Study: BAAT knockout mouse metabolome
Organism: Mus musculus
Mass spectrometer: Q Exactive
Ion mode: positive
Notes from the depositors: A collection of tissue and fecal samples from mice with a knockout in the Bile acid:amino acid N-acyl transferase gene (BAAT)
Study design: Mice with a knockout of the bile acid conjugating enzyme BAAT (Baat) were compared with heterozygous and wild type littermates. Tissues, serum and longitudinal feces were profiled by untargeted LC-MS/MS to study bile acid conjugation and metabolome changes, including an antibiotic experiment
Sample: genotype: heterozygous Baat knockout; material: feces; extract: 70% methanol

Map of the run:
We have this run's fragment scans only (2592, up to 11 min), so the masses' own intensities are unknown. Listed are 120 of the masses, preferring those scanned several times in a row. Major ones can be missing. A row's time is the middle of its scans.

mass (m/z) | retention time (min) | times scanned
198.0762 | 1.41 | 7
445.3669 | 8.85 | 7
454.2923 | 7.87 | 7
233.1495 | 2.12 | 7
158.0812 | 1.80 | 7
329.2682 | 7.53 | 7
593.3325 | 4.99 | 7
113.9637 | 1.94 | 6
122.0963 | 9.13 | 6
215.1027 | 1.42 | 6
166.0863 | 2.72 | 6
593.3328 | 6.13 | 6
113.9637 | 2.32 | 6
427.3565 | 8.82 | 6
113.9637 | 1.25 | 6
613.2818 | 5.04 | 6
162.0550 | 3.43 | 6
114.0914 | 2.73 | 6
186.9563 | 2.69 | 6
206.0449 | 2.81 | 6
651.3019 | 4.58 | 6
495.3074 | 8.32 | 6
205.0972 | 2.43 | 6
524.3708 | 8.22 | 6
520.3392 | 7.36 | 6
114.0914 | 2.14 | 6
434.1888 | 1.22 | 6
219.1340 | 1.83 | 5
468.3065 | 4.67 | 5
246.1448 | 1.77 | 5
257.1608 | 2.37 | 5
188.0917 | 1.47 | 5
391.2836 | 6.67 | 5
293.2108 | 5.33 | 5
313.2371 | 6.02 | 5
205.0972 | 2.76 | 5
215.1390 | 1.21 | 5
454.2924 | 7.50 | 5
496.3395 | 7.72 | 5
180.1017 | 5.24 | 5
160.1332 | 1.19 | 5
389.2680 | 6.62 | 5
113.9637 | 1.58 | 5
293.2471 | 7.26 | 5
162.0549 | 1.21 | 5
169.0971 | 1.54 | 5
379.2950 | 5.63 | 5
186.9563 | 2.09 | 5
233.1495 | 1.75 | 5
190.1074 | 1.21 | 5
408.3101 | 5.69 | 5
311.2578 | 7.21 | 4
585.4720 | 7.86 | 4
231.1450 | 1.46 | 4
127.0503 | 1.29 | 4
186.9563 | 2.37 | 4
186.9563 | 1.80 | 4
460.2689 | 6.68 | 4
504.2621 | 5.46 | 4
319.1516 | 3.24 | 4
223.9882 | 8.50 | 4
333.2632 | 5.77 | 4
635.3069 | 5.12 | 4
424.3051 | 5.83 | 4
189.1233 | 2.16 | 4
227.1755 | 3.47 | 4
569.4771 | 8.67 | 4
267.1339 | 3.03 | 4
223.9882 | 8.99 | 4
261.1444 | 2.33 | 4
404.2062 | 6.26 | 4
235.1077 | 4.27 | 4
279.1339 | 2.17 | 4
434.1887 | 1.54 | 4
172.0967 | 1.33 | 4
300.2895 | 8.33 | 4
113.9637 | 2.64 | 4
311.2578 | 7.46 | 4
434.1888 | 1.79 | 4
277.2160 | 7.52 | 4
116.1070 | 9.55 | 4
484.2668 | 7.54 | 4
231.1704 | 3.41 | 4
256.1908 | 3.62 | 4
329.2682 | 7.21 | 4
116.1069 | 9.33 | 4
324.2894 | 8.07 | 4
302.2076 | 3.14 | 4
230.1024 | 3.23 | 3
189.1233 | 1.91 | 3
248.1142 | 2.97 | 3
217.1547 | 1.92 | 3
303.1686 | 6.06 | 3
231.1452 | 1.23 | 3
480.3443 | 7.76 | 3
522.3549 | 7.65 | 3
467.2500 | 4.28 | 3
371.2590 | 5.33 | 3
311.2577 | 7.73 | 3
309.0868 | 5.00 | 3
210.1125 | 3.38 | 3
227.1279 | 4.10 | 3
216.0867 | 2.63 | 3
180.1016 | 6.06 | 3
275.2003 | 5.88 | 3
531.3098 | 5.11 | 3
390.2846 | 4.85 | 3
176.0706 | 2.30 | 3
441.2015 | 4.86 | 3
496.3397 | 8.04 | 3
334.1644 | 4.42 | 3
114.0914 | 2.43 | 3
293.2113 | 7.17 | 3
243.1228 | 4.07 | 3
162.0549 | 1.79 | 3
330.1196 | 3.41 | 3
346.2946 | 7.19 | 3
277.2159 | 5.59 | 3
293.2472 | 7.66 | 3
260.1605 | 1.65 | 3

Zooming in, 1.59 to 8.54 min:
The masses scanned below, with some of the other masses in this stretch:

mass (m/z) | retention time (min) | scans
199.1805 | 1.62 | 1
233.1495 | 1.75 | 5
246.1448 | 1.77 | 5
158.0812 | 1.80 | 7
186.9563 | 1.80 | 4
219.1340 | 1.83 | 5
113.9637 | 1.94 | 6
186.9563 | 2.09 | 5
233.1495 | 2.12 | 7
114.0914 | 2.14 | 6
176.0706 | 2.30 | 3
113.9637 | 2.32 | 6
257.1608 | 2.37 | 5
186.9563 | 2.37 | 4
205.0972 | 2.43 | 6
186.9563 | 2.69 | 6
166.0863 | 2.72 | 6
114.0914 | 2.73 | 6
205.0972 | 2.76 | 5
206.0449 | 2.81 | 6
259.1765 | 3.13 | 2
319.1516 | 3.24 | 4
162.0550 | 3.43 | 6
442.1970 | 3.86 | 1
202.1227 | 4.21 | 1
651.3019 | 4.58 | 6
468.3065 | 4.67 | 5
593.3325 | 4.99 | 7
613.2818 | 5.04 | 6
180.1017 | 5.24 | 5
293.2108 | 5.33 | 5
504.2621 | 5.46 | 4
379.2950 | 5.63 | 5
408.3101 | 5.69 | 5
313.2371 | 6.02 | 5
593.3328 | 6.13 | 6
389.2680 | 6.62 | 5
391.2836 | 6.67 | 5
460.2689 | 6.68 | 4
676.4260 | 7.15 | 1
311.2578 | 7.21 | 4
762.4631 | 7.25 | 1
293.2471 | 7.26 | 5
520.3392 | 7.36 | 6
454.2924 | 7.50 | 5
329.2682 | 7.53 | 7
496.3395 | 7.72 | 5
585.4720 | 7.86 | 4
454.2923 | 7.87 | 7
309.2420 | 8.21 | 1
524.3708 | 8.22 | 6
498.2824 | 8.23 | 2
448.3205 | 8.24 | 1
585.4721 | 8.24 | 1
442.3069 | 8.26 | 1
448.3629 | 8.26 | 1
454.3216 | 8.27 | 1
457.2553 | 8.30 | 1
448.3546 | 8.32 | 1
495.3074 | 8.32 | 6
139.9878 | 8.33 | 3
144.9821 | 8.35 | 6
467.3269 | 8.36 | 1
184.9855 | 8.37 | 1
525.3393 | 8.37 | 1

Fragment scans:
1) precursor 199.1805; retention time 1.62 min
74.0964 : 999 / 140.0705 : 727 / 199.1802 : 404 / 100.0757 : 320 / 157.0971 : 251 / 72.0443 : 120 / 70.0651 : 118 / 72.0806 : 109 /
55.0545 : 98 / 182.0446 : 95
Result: Best ion formula, uncertain: C11H23N2O+. Confidence 0.56.
Fragment ions:
  m/z 55.0545 C4H7+
  m/z 70.0651 C4H8N+
  m/z 72.0443 C3H6NO+
  m/z 72.0806 C4H10N+
  m/z 74.0964 C4H12N+
  m/z 100.0757 C5H10NO+ (C6H13N lost)
  m/z 199.1802 C11H23N2O+ (precursor)
Chance of each structure for C11H22N2O [M+H]+:
  3-cyclohexyl-1,1-diethylurea, CCN(CC)C(=O)NC1CCCCC1 0.39
  other 0.61

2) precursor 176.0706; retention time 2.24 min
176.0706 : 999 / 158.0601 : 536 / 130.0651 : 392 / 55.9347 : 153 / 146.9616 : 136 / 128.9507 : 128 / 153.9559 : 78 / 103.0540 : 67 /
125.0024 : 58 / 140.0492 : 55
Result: C10H10NO2+; most likely C10H9NO2 as [M+H]+. No structure assigned. Confidence 0.78.
Fragment ions:
  m/z 103.0540 C8H7+ (C2H3NO2 lost)
  m/z 130.0651 C9H8N+ (CH2O2 lost)
  m/z 140.0492 C10H6N+ (2 H2O lost)
  m/z 158.0601 C10H8NO+ (H2O lost)
  m/z 176.0706 C10H10NO2+ (precursor)
Chance of each structure for C10H9NO2 [M+H]+:
  4,5-dihydro-1H-1-benzazepine-2,3-dione, O=C1CCc2ccccc2NC1=O 0.07
  Indole-3-acetic acid, O=C(O)Cc1c[nH]c2ccccc12 0.03
  other 0.90

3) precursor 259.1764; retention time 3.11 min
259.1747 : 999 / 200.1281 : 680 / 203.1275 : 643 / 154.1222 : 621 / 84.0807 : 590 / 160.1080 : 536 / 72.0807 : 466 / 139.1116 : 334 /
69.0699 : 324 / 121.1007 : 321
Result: Small ions: 160.1080 C6H14N3O2+, 154.1222 C9H16NO+, 139.1116 C9H15O+, 121.1007 C9H13+, 84.0807 C5H10N+, 72.0807 C4H10N+, 69.0699 C5H9+. Possible markers: 84.0807 (lysine or pipecolate immonium).

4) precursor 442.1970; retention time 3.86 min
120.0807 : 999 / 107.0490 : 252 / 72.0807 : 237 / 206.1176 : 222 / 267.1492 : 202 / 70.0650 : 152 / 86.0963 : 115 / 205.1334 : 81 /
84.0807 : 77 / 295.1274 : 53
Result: Best ion formula, uncertain: C23H28N3O6+. Confidence 0.71.
Fragment ions:
  m/z 70.0650 C4H8N+
  m/z 72.0807 C4H10N+
  m/z 84.0807 C5H10N+
  m/z 86.0963 C5H12N+
  m/z 107.0490 C7H7O+
  m/z 120.0807 C8H10N+
  m/z 205.1334 C12H17N2O+
  m/z 206.1176 C12H16NO2+
  m/z 267.1492 C17H19N2O+
Chance of each structure for C23H27N3O6 [M+H]+:
  Phe-Phe-Glu, NC(Cc1ccccc1)C(=O)NC(Cc1ccccc1)C(=O)NC(CCC(=O)O)C(=O)O 0.13
  Phe-Glu-Phe, NC(Cc1ccccc1)C(=O)NC(CCC(=O)O)C(=O)NC(Cc1ccccc1)C(=O)O 0.05
  other 0.82

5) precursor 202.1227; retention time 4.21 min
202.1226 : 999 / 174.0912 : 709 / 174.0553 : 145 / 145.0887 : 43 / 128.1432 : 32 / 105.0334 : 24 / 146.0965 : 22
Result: [M+H]+ of C13H15NO; best candidate, uncertain: 6-ethoxy-2,4-dimethylquinoline, CCOc1ccc2nc(C)cc(C)c2c1. Confidence 0.64.
Fragment ions:
  m/z 174.0912 C11H12NO+ (C2H4 lost)
  m/z 202.1226 C13H16NO+ (precursor)
Chance of each structure for C13H15NO [M+H]+:
  6-ethoxy-2,4-dimethylquinoline, CCOc1ccc2nc(C)cc(C)c2c1 0.64
  other 0.36

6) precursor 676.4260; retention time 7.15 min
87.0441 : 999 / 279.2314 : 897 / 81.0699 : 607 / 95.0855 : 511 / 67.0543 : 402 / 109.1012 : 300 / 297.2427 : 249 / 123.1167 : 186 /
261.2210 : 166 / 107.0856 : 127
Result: Best ion formula, uncertain: C34H62NO12+. Confidence 0.58.
Fragment ions:
  m/z 67.0543 C5H7+
  m/z 81.0699 C6H9+
  m/z 87.0441 C4H7O2+
  m/z 95.0855 C7H11+
  m/z 107.0856 C8H11+
  m/z 109.1012 C8H13+
  m/z 123.1167 C9H15+
  m/z 261.2210 C18H29O+
  m/z 279.2314 C18H31O2+
  m/z 297.2427 C18H33O3+

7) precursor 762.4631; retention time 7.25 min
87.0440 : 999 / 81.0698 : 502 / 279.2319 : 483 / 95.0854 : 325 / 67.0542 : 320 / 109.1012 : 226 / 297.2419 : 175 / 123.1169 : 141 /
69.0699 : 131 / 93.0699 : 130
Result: Small ions: 123.1169 C9H15+, 109.1012 C8H13+, 95.0854 C7H11+, 93.0699 C7H9+, 87.0440 C4H7O2+, 81.0698 C6H9+, 69.0699 C5H9+, 67.0542 C5H7+.

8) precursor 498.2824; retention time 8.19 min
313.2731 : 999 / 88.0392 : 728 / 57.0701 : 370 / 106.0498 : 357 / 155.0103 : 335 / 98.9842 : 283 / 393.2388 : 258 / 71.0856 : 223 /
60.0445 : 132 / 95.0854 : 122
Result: A weak lead: LPS 16:0, C22H44NO9P, [M+H]+. Confidence 0.61.
Fragment ions:
  m/z 57.0701 C4H9+
  m/z 60.0445 C2H6NO+
  m/z 71.0856 C5H11+
  m/z 88.0392 C3H6NO2+
  m/z 95.0854 C7H11+
  m/z 98.9842 H4O4P+
  m/z 106.0498 C3H8NO3+
  m/z 155.0103 C3H8O5P+
  m/z 313.2731 C19H37O3+
  m/z 393.2388 C19H38O6P+

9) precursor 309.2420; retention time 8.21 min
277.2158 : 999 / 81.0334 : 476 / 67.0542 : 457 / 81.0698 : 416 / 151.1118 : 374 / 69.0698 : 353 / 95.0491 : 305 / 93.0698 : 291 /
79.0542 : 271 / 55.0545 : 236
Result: A weak lead: FA 18:3;O methyl ester, C19H32O3, [M+H]+. Confidence 0.62.
Fragment ions:
  m/z 55.0545 C4H7+
  m/z 67.0542 C5H7+
  m/z 69.0698 C5H9+
  m/z 79.0542 C6H7+
  m/z 81.0334 C5H5O+
  m/z 81.0698 C6H9+
  m/z 93.0698 C7H9+
  m/z 95.0491 C6H7O+
  m/z 151.1118 C10H15O+
  m/z 277.2158 C18H29O2+ (CH4O lost)

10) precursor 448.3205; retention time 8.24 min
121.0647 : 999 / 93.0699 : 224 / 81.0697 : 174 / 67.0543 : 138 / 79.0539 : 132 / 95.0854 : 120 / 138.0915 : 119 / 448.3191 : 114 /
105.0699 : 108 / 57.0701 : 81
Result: Best ion formula, uncertain: C28H43NNaO2+. Confidence 0.80.
Fragment ions:
  m/z 57.0701 C4H9+
  m/z 67.0543 C5H7+
  m/z 79.0539 C6H7+
  m/z 81.0697 C6H9+
  m/z 93.0699 C7H9+
  m/z 95.0854 C7H11+
  m/z 105.0699 C8H9+
  m/z 121.0647 C8H9O+
  m/z 138.0915 C8H12NO+
  m/z 448.3191 C28H43NNaO2+ (precursor)

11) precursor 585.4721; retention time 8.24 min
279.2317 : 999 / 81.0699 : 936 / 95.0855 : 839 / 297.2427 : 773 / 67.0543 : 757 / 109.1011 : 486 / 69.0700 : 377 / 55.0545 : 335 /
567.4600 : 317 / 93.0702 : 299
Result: Best ion formula, uncertain: C34H65O7+.
Fragment ions:
  m/z 55.0545 C4H7+
  m/z 67.0543 C5H7+
  m/z 69.0700 C5H9+
  m/z 81.0699 C6H9+
  m/z 93.0702 C7H9+
  m/z 95.0855 C7H11+
  m/z 109.1011 C8H13+
  m/z 279.2317 C18H31O2+
  m/z 297.2427 C18H33O3+
  m/z 567.4600 C34H63O6+ (H2O lost)

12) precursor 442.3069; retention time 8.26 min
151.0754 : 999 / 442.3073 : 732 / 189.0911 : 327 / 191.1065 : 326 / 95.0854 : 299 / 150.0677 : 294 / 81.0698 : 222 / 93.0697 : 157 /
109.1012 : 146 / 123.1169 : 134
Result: Candidate ion formulas, none certain: C26H40N3O3+, score 0.63. The first would be C26H39N3O3 as [M+H]+. Assuming C26H40N3O3+: peaks explained: 191.1065 C12H15O2+, 189.0911 C12H13O2+, 151.0754 C9H11O2+, 123.1169 C9H15+, 109.1012 C8H13+, 95.0854 C7H11+, 93.0697 C7H9+, 81.0698 C6H9+.

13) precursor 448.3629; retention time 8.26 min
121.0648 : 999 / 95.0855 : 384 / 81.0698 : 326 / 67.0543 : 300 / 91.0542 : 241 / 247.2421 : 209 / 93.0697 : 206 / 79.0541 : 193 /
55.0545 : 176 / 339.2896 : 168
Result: Best ion formula, uncertain: C24H50NO6+. This ion alone may not settle the call. Confidence 0.69.
Fragment ions:
  m/z 55.0545 C4H7+
  m/z 67.0543 C5H7+
  m/z 79.0541 C6H7+
  m/z 81.0698 C6H9+
  m/z 91.0542 C7H7+
  m/z 93.0697 C7H9+
  m/z 95.0855 C7H11+
  m/z 121.0648 C8H9O+
  m/z 339.2896 C21H39O3+

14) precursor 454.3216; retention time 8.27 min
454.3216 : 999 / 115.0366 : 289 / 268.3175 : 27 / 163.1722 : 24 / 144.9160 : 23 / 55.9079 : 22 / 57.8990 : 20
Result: Best ion formula, uncertain: C24H46NaO6+. What was isolated is the M+1 isotope of that ion. Confidence 0.75.

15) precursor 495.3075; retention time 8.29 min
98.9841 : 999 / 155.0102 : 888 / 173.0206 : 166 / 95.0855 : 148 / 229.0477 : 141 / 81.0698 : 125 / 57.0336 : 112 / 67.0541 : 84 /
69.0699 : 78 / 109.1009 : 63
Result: C24H48O8P+; most likely C24H47O8P as [M+H]+. No structure assigned. Confidence 0.99. Class: Glycerophospholipids.
Fragment ions:
  m/z 57.0336 C3H5O+
  m/z 67.0541 C5H7+
  m/z 69.0699 C5H9+
  m/z 81.0698 C6H9+
  m/z 95.0855 C7H11+
  m/z 98.9841 H4O4P+
  m/z 109.1009 C8H13+
  m/z 155.0102 C3H8O5P+
  m/z 173.0206 C3H10O6P+
  m/z 229.0477 C6H14O7P+

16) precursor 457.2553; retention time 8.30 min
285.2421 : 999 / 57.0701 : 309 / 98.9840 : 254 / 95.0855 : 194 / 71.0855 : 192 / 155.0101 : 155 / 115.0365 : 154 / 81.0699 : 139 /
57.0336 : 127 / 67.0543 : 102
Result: A weak lead: LPG 14:0, C20H41O9P, [M+H]+. Confidence 0.67.
Fragment ions:
  m/z 57.0336 C3H5O+
  m/z 57.0701 C4H9+
  m/z 67.0543 C5H7+
  m/z 71.0855 C5H11+
  m/z 81.0699 C6H9+
  m/z 95.0855 C7H11+
  m/z 98.9840 H4O4P+
  m/z 155.0101 C3H8O5P+
  m/z 285.2421 C17H33O3+

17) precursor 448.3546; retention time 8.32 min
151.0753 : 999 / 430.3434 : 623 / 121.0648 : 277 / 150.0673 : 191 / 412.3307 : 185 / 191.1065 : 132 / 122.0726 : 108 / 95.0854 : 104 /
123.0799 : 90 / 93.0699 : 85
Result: Precursor loses H2O to 430.3434. Candidate ion formulas, none certain: C24H51NO4P+, score 0.59; C26H46N3O3+, score 0.11. The first would be C24H50NO4P as [M+H]+. Assuming C24H51NO4P+: fragments: 430.3434 C24H49NO3P+, 123.0799 C8H11O+, 121.0648 C8H9O+, 95.0854 C7H11+, 93.0699 C7H9+.

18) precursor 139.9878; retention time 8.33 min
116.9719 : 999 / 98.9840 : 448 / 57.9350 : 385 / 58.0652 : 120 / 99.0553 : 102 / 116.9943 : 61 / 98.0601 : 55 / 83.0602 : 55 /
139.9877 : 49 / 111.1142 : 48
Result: Likely inorganic or metal-containing ion. Confidence 0.80.

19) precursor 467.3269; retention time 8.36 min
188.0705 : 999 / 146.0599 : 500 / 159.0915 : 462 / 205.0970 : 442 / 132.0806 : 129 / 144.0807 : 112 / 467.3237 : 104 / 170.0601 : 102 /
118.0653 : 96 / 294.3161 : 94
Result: A weak lead: FA 18:2 amide of tryptophan, C29H42N2O3, [M+H]+. Confidence 0.67.
Fragment ions:
  m/z 118.0653 C8H8N+
  m/z 132.0806 C9H10N+
  m/z 144.0807 C10H10N+
  m/z 146.0599 C9H8NO+
  m/z 159.0915 C10H11N2+
  m/z 170.0601 C11H8NO+
  m/z 188.0705 C11H10NO2+
  m/z 205.0970 C11H13N2O2+
  m/z 467.3237 C29H43N2O3+ (precursor)

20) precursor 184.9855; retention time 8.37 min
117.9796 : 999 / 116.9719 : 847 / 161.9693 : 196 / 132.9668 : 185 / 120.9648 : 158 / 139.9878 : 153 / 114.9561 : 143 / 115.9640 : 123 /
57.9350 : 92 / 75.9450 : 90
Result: Likely inorganic or metal-containing ion. Confidence 0.80.

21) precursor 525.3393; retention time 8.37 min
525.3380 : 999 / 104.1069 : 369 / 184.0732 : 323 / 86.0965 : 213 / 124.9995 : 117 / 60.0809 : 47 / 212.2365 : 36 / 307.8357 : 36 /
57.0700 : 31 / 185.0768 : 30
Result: Small ions: 104.1069 C5H14NO+, 86.0965 C5H12N+, 60.0809 C3H10N+, 57.0700 C4H9+. Possible markers: 104.1069 (choline).

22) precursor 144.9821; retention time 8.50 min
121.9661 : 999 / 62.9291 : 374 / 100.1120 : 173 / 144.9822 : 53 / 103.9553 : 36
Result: Likely inorganic or metal-containing ion. Confidence 0.80.

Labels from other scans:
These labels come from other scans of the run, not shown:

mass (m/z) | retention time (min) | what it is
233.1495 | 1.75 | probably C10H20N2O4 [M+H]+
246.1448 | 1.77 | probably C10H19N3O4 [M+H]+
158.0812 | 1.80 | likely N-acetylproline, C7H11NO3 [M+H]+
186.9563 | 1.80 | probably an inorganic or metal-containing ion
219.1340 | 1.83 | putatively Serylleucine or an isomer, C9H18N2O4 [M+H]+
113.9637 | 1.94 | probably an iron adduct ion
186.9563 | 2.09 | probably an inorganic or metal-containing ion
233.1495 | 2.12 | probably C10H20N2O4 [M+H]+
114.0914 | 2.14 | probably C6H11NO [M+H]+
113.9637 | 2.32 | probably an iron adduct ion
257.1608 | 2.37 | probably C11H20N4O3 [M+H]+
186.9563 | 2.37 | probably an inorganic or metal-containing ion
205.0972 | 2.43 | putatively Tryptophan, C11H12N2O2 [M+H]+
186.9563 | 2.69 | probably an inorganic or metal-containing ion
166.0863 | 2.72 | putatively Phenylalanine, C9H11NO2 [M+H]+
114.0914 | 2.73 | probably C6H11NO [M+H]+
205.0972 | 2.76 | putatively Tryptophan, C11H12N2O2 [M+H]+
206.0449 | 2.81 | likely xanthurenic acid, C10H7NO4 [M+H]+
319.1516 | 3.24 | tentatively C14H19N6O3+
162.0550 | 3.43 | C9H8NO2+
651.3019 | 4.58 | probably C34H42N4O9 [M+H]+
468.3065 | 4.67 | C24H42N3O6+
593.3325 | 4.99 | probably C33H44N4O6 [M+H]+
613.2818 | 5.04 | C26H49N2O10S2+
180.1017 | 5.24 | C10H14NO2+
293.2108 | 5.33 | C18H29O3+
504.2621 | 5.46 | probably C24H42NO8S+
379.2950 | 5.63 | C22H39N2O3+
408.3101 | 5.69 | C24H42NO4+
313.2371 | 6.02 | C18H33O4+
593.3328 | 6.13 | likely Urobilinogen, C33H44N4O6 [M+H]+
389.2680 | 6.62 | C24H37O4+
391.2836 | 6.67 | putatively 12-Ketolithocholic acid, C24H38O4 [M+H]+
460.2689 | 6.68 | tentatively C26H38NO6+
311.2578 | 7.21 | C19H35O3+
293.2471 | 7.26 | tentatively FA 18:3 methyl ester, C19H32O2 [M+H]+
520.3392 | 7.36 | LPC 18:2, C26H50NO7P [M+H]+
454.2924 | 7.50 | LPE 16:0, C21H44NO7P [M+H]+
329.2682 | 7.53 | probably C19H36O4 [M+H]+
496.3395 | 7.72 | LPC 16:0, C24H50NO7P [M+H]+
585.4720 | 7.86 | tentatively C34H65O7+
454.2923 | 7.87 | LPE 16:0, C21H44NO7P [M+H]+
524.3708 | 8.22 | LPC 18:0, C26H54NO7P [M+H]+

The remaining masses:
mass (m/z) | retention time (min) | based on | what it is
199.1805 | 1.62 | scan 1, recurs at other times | tentatively C11H23N2O+ (perhaps background, or a peak's tail)
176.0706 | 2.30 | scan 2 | probably C10H9NO2 [M+H]+
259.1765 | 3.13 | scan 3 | unknown
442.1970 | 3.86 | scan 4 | tentatively C23H28N3O6+
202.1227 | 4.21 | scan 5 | tentatively 6-ethoxy-2,4-dimethylquinoline, C13H15NO [M+H]+
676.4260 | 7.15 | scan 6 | tentatively C34H62NO12+
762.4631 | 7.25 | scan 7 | unknown
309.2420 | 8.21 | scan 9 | tentatively FA 18:3;O methyl ester, C19H32O3 [M+H]+
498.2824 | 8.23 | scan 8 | tentatively LPS 16:0, C22H44NO9P [M+H]+
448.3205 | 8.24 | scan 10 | tentatively C28H43NNaO2+
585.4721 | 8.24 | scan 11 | tentatively C34H65O7+
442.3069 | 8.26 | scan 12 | unknown
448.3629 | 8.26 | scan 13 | tentatively C24H50NO6+
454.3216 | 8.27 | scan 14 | perhaps an isotope peak of C24H46NaO6+
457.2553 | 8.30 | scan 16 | tentatively LPG 14:0, C20H41O9P [M+H]+
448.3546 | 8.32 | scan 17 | unknown
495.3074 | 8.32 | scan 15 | probably C24H47O8P [M+H]+
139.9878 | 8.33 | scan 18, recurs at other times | probably an inorganic or metal-containing ion (perhaps background, or a peak's tail)
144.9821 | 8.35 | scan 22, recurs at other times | probably an inorganic or metal-containing ion (perhaps background, or a peak's tail)
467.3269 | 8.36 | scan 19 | tentatively FA 18:2 amide of tryptophan, C29H42N2O3 [M+H]+
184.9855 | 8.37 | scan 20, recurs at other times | probably an inorganic or metal-containing ion (perhaps background, or a peak's tail)
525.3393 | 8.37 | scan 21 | unknown